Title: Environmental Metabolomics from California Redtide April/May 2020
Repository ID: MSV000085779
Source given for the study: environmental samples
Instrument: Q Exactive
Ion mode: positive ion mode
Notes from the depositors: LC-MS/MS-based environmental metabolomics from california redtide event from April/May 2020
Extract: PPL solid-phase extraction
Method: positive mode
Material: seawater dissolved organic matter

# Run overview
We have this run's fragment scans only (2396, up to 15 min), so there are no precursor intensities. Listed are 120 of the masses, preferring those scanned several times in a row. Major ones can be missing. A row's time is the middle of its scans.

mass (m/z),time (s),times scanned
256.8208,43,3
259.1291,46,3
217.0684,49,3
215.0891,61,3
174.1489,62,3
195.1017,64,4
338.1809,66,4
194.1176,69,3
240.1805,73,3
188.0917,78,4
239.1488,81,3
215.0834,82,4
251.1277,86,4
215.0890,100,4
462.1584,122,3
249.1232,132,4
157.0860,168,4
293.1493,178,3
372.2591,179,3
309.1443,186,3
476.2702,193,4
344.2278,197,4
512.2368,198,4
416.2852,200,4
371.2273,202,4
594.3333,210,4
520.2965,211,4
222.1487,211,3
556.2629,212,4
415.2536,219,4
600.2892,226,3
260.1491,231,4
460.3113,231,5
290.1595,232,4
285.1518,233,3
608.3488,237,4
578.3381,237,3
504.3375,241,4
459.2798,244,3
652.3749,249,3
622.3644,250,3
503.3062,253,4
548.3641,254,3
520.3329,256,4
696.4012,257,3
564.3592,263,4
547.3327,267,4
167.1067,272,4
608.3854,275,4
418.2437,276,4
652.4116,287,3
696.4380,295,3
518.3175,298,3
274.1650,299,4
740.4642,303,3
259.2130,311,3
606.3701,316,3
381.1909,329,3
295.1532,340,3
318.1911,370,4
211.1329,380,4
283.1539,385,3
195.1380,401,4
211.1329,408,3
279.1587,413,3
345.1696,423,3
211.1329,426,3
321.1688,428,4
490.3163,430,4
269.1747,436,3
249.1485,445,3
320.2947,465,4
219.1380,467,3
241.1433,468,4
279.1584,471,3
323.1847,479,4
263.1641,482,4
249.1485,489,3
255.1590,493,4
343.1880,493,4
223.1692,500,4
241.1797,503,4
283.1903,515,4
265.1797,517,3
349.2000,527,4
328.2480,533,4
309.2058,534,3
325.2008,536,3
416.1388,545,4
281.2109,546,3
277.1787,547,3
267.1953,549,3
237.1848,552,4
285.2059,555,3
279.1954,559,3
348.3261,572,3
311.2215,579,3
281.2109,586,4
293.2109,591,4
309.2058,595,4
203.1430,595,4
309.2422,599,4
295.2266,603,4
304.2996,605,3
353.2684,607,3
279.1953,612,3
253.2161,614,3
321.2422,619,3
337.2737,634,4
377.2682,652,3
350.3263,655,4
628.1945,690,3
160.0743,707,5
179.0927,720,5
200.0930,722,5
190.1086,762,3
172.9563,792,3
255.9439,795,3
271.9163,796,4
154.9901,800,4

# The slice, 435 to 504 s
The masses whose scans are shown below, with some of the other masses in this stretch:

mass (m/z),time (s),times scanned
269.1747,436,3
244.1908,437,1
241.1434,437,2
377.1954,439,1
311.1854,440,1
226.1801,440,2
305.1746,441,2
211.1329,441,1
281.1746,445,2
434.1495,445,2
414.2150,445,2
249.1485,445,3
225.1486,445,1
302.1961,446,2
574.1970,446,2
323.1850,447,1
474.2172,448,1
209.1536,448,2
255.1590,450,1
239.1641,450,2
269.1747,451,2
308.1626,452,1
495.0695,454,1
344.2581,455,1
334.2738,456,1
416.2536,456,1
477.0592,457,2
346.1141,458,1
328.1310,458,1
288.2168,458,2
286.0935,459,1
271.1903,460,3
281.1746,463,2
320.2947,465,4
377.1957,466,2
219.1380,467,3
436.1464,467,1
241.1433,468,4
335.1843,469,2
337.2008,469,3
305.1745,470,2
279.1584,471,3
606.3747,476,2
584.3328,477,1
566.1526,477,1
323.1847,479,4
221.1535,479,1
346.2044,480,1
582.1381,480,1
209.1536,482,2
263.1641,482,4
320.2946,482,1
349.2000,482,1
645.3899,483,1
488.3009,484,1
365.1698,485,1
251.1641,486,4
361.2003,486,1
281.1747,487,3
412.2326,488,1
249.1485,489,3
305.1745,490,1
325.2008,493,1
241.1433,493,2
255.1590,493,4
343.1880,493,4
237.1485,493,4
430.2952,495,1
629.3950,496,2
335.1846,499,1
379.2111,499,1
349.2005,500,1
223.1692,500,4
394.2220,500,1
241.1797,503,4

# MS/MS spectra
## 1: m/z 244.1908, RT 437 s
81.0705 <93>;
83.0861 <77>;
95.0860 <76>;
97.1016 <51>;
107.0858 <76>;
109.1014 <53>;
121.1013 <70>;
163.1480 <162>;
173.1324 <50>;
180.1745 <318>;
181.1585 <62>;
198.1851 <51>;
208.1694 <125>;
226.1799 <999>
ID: C13H26NO3+; most likely C13H25NO3 as [M+H]+. No structure assigned.

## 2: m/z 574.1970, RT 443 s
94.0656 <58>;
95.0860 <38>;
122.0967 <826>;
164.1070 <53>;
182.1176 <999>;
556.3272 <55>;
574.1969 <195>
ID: Fragments with one fitting formula: 122.0967 C8H12N+, 94.0656 C6H8N+.

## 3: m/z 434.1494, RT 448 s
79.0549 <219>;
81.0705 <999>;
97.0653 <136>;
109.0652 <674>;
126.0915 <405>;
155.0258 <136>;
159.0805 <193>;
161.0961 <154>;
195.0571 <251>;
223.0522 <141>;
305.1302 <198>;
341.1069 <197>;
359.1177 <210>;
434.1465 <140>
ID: Losses from the precursor: C2H5NO2 to 359.1177. Fragments with one fitting formula: 126.0915 C7H12NO+, 109.0652 C7H9O+, 97.0653 C6H9O+, 81.0705 C6H9+, 79.0549 C6H7+.

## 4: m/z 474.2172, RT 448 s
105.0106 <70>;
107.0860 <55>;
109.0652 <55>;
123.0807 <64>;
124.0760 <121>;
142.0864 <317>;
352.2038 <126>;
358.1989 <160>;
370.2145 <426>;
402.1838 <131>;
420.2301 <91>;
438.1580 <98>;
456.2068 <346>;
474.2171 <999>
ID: Fragments with one fitting formula: 142.0864 C7H12NO2+, 124.0760 C7H10NO+, 109.0652 C7H9O+, 107.0860 C8H11+.

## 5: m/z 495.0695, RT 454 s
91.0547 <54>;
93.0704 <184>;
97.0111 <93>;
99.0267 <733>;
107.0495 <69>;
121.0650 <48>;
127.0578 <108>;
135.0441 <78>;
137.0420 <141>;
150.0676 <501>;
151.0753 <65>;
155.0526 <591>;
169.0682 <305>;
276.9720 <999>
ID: Fragments with one fitting formula: 107.0495 C7H7O+, 93.0704 C7H9+, 91.0547 C7H7+.

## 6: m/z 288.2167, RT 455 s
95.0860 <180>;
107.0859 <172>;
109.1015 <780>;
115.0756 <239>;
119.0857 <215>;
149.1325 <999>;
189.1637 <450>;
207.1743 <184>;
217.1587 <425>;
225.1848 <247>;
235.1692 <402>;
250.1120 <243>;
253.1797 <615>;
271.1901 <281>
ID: C15H30NO4+; most likely C15H26O4 as [M+NH4]+. No structure assigned. Estimated probability 0.98.

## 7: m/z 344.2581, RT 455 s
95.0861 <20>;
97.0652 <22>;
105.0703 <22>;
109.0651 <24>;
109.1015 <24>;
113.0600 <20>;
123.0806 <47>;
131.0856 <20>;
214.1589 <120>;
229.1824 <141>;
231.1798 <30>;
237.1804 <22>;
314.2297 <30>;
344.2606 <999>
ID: C22H34NO2+; most likely C22H33NO2 as [M+H]+. No structure assigned. Estimated probability 0.84.

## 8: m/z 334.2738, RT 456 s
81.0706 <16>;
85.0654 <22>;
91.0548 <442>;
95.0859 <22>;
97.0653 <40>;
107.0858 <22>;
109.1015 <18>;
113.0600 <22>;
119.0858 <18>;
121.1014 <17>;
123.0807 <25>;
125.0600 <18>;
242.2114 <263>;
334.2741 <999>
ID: C21H36NO2+; most likely C21H36NO2 as [M]+. No structure assigned. Estimated probability 0.88.
Candidates for C21H36NO2 [M]+, with the chance of each:
  19% C[N+](C)(CCCCCCCCCCCC(=O)O)Cc1ccccc1 (in silico)
  5% benzyl-(2-decoxy-2-oxoethyl)-dimethylazanium, CCCCCCCCCCOC(=O)C[N+](C)(C)Cc1ccccc1
  76% other

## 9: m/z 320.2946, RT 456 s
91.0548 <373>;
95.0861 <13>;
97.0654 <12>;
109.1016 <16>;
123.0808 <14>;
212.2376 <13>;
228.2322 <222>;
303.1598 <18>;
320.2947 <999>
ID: Ion formula C21H38NO+; adduct and structure open. Estimated probability 1.00. Class: Benzene and substituted derivatives.
Candidates for C21H38NO [M]+, with the chance of each:
  18% benzyl-(2-hydroxydodecyl)-dimethylazanium, CCCCCCCCCCC(O)C[N+](C)(C)Cc1ccccc1
  12% benzyl-(12-hydroxydodecyl)-dimethylazanium, C[N+](C)(CCCCCCCCCCCCO)Cc1ccccc1
  5% benzyl-(11-hydroxydodecyl)-dimethylazanium, CC(O)CCCCCCCCCC[N+](C)(C)Cc1ccccc1
  65% other

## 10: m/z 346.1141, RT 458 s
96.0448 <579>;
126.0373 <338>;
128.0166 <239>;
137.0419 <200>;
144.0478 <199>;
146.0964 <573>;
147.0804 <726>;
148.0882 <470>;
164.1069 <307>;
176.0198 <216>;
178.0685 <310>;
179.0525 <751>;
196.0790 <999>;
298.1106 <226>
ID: C15H24NO4S2+; most likely C15H23NO4S2 as [M+H]+. No structure assigned. Estimated probability 0.87.

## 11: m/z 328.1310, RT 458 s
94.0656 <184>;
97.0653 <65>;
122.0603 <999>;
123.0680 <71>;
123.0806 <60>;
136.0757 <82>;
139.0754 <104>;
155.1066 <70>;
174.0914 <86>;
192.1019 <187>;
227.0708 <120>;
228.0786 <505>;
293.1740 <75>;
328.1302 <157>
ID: Fragments with one fitting formula: 136.0757 C8H10NO+, 122.0603 C7H8NO+, 97.0653 C6H9O+, 94.0656 C6H8N+.

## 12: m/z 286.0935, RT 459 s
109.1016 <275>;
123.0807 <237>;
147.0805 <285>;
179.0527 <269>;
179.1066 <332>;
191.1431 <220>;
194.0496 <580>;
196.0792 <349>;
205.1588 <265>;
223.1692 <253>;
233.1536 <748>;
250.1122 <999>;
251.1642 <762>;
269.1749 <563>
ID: Unassigned.

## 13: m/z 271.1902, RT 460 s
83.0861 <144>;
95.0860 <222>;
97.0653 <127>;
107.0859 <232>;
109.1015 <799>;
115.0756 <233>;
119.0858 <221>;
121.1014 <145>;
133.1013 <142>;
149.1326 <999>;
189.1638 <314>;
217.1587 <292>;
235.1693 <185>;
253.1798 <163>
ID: Comes out with scan 6, and together they fit one molecule, C15H26O4, as [M+NH4]+ there and [M+H]+ here. The ion is then C15H27O4+.

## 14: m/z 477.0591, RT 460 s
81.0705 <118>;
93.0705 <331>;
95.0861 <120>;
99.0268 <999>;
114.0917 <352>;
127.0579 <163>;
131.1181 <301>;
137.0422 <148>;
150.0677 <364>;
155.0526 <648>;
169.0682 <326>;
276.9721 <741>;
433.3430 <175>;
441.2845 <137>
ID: Fragments with one fitting formula: 131.1181 C6H15N2O+, 114.0917 C6H12NO+, 95.0861 C7H11+, 93.0705 C7H9+, 81.0705 C6H9+.

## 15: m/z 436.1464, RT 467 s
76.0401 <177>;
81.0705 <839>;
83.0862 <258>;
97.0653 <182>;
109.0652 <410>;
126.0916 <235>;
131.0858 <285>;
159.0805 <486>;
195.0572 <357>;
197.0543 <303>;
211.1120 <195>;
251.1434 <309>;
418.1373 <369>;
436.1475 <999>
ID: Losses from the precursor: H2O to 418.1373. Fragments with one fitting formula: 131.0858 C10H11+, 126.0916 C7H12NO+, 109.0652 C7H9O+, 83.0862 C6H11+, 81.0705 C6H9+.

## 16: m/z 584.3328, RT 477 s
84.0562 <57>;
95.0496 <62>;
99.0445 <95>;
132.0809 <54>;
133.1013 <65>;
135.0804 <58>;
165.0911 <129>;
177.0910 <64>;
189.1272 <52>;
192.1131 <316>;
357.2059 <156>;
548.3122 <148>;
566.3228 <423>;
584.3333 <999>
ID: Ion formula C32H46N3O7+; adduct and structure open. Estimated probability 0.93.
Candidates for C32H45N3O7 [M+H]+, with the chance of each:
  10% CCNC(CCC1=CCNC(N)=C1)COc1cc(C2CC(O)CC(CCc3ccc(O)c(OC)c3)O2)cc(OC)c1O
  90% other

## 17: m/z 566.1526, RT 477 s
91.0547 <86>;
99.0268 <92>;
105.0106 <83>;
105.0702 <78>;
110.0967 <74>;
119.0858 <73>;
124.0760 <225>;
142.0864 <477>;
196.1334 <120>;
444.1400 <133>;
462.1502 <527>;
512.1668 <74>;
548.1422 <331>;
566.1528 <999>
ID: Formula only (level 4): C27H22ClF2N7O3, [M+H]+.

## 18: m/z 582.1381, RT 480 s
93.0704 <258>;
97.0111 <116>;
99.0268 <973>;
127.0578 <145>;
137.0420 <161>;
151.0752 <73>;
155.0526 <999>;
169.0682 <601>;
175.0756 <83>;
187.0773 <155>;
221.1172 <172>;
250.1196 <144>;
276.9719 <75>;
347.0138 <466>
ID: Fragments with one fitting formula: 93.0704 C7H9+.

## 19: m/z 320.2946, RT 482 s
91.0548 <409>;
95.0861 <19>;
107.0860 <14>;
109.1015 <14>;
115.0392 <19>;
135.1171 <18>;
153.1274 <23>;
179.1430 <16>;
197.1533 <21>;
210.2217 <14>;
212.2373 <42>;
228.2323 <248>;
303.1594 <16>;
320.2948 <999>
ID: Ion formula C21H38NO+; adduct and structure open. Estimated probability 1.00. Class: Benzene and substituted derivatives.
Candidates for C21H38NO [M]+, with the chance of each:
  18% benzyl-(2-hydroxydodecyl)-dimethylazanium, CCCCCCCCCCC(O)C[N+](C)(C)Cc1ccccc1
  12% benzyl-(12-hydroxydodecyl)-dimethylazanium, C[N+](C)(CCCCCCCCCCCCO)Cc1ccccc1
  5% benzyl-(11-hydroxydodecyl)-dimethylazanium, CC(O)CCCCCCCCCC[N+](C)(C)Cc1ccccc1
  65% other

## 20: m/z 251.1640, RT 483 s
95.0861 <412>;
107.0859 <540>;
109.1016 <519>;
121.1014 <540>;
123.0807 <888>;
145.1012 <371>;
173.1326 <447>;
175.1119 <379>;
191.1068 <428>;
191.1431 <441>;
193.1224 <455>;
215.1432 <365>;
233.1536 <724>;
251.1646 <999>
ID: C15H23O3+; most likely C15H22O3 as [M+H]+. No structure assigned. Estimated probability 0.80.

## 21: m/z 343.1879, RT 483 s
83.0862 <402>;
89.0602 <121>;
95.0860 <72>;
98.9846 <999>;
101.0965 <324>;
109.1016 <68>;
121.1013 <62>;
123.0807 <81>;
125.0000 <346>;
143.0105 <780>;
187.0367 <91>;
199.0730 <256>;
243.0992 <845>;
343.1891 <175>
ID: Tentatively bis(2-butoxyethyl) 2-hydroxyethyl phosphate, CCCCOCCOP(=O)(OCCO)OCCOCCCC (C14H31O7P, [M+H]+). Estimated probability 0.62. Class: Organic phosphoric acids and derivatives.
Candidates for C14H31O7P [M+H]+, with the chance of each:
  62% bis(2-butoxyethyl) 2-hydroxyethyl phosphate, CCCCOCCOP(=O)(OCCO)OCCOCCCC
  5% CCCCOCCOCCOP(=O)(O)OCCOCCCC (in silico)
  33% other

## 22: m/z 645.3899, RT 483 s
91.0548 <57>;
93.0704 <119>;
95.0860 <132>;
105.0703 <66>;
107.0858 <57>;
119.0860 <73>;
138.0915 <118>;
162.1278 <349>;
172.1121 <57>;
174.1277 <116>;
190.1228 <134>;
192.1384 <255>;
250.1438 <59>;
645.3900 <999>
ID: Fragments with one fitting formula: 138.0915 C8H12NO+, 119.0860 C9H11+, 105.0703 C8H9+, 95.0860 C7H11+, 93.0704 C7H9+.

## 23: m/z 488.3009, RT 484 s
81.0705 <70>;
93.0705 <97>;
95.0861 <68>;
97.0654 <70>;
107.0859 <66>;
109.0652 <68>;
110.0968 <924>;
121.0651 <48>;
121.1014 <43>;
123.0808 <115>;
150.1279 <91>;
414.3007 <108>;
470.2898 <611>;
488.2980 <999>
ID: Fragments with one fitting formula: 150.1279 C10H16N+, 110.0968 C7H12N+, 97.0654 C6H9O+, 93.0705 C7H9+, 81.0705 C6H9+.

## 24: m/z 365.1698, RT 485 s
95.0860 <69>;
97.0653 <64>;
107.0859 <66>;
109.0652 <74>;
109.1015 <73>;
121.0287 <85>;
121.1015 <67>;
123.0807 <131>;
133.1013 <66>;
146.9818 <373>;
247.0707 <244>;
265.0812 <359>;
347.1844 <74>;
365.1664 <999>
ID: Fragments with one fitting formula: 109.1015 C8H13+, 109.0652 C7H9O+, 107.0859 C8H11+, 97.0653 C6H9O+, 95.0860 C7H11+.

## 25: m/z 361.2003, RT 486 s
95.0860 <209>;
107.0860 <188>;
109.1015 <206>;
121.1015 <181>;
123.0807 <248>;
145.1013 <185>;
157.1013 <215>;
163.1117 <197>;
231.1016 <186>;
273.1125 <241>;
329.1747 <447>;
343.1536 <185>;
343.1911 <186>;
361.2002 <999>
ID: Ion formula C21H29O5+; adduct and structure open. Estimated probability 1.00.

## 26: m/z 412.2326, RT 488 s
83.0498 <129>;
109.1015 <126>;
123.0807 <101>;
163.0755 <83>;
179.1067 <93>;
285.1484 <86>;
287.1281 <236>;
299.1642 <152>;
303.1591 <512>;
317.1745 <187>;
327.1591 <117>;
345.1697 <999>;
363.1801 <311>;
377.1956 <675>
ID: C21H34NO7+; most likely C21H30O7 as [M+NH4]+. No structure assigned.

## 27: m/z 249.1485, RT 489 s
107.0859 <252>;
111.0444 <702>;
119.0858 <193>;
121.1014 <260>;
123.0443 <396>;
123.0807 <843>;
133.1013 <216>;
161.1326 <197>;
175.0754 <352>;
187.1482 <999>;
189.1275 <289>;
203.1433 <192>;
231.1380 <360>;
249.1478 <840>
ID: Losses from the precursor: H2O to 231.1380, CH2O2 to 203.1433, C2H4O2 to 189.1275. Fragments with one fitting formula: 123.0443 C7H7O2+, 119.0858 C9H11+, 111.0444 C6H7O2+, 107.0859 C8H11+.

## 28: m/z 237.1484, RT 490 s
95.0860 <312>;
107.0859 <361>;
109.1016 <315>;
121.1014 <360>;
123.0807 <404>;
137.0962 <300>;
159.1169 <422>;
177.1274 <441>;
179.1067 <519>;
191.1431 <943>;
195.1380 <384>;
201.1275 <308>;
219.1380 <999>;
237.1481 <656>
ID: C14H21O3+; most likely C14H20O3 as [M+H]+. No structure assigned. Estimated probability 0.75.

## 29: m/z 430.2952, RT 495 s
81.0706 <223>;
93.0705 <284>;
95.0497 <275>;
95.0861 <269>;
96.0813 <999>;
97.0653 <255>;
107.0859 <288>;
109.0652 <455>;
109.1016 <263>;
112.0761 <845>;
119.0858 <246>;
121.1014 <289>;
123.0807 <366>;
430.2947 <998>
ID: Ion formula C26H40NO4+; adduct and structure open. Estimated probability 1.00.

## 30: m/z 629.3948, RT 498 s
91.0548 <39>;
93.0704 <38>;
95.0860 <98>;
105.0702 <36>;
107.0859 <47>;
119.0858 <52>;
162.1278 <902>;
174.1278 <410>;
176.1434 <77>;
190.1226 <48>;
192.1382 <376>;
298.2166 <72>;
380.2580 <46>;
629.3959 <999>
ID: Fragments with one fitting formula: 119.0858 C9H11+, 107.0859 C8H11+, 95.0860 C7H11+.

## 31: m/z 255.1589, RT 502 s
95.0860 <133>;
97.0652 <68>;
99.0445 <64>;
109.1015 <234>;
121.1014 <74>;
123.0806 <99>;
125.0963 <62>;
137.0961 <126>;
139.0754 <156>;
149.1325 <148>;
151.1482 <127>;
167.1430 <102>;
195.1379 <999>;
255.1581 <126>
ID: C14H23O4+; most likely C14H22O4 as [M+H]+. No structure assigned. Estimated probability 0.89.

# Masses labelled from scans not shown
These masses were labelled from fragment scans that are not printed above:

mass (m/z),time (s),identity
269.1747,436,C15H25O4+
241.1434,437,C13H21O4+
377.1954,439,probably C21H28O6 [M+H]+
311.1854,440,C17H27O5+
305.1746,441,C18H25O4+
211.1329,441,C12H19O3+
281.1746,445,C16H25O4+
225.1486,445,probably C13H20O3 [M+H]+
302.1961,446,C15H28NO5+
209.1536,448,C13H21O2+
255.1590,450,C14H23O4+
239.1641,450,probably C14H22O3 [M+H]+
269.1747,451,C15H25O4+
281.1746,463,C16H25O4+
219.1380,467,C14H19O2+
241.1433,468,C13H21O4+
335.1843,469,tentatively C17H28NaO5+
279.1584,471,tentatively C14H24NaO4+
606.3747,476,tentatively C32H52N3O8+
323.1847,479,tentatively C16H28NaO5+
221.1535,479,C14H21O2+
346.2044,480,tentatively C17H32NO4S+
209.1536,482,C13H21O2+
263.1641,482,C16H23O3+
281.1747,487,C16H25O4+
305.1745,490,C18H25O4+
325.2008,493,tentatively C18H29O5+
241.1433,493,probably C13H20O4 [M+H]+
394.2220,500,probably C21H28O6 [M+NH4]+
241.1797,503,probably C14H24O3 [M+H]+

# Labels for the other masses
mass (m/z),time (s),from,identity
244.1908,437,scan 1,probably C13H25NO3 [M+H]+
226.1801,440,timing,probably [M+H-H2O]+ of the molecule that gives 244.1908 (C13H25NO3)
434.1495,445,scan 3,no label
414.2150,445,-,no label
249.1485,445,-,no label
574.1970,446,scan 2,no label
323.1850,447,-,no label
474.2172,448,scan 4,no label
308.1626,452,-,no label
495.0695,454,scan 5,no label
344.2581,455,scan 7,probably C22H33NO2 [M+H]+
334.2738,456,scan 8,probably C21H36NO2 [M]+
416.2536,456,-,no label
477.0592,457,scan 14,no label
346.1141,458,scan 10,probably C15H23NO4S2 [M+H]+
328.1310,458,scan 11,no label
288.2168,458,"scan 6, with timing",probably [M+NH4]+ of the molecule that gives 271.1903 (C15H26O4)
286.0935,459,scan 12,no label
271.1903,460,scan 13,probably C15H26O4 [M+H]+
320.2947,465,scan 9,C21H38NO+
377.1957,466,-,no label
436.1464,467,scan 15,no label
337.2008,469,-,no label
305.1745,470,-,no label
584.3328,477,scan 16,C32H46N3O7+
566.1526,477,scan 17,probably C27H22ClF2N7O3 [M+H]+
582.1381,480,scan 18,no label
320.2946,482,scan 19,C21H38NO+
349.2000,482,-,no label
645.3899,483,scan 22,no label
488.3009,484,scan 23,no label
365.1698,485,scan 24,no label
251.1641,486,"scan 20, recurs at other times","probably C15H22O3 [M+H]+ (perhaps background, or a peak's tail)"
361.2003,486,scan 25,C21H29O5+
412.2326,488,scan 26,probably C21H30O7 [M+NH4]+
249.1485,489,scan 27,no label
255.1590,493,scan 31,probably C14H22O4 [M+H]+
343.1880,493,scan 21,"tentatively bis(2-butoxyethyl) 2-hydroxyethyl phosphate, C14H31O7P [M+H]+, usually a lab contaminant"
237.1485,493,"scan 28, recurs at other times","probably C14H20O3 [M+H]+ (perhaps background, or a peak's tail)"
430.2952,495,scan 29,C26H40NO4+
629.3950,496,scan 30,no label
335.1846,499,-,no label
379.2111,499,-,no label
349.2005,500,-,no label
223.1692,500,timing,probably [M+H-H2O]+ of the molecule that gives 241.1797 (C14H24O3)

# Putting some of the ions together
- At 437 s, 2 masses probably come from one molecule, C13H25NO3: 244.1908 [M+H]+ and 226.1801 [M+H-H2O]+.
- At 460 s, 2 masses probably come from one molecule, C15H26O4: 271.1903 [M+H]+ and 288.2168 [M+NH4]+.
- At 503 s, 2 masses probably come from one molecule, C14H24O3: 241.1797 [M+H]+ and 223.1692 [M+H-H2O]+.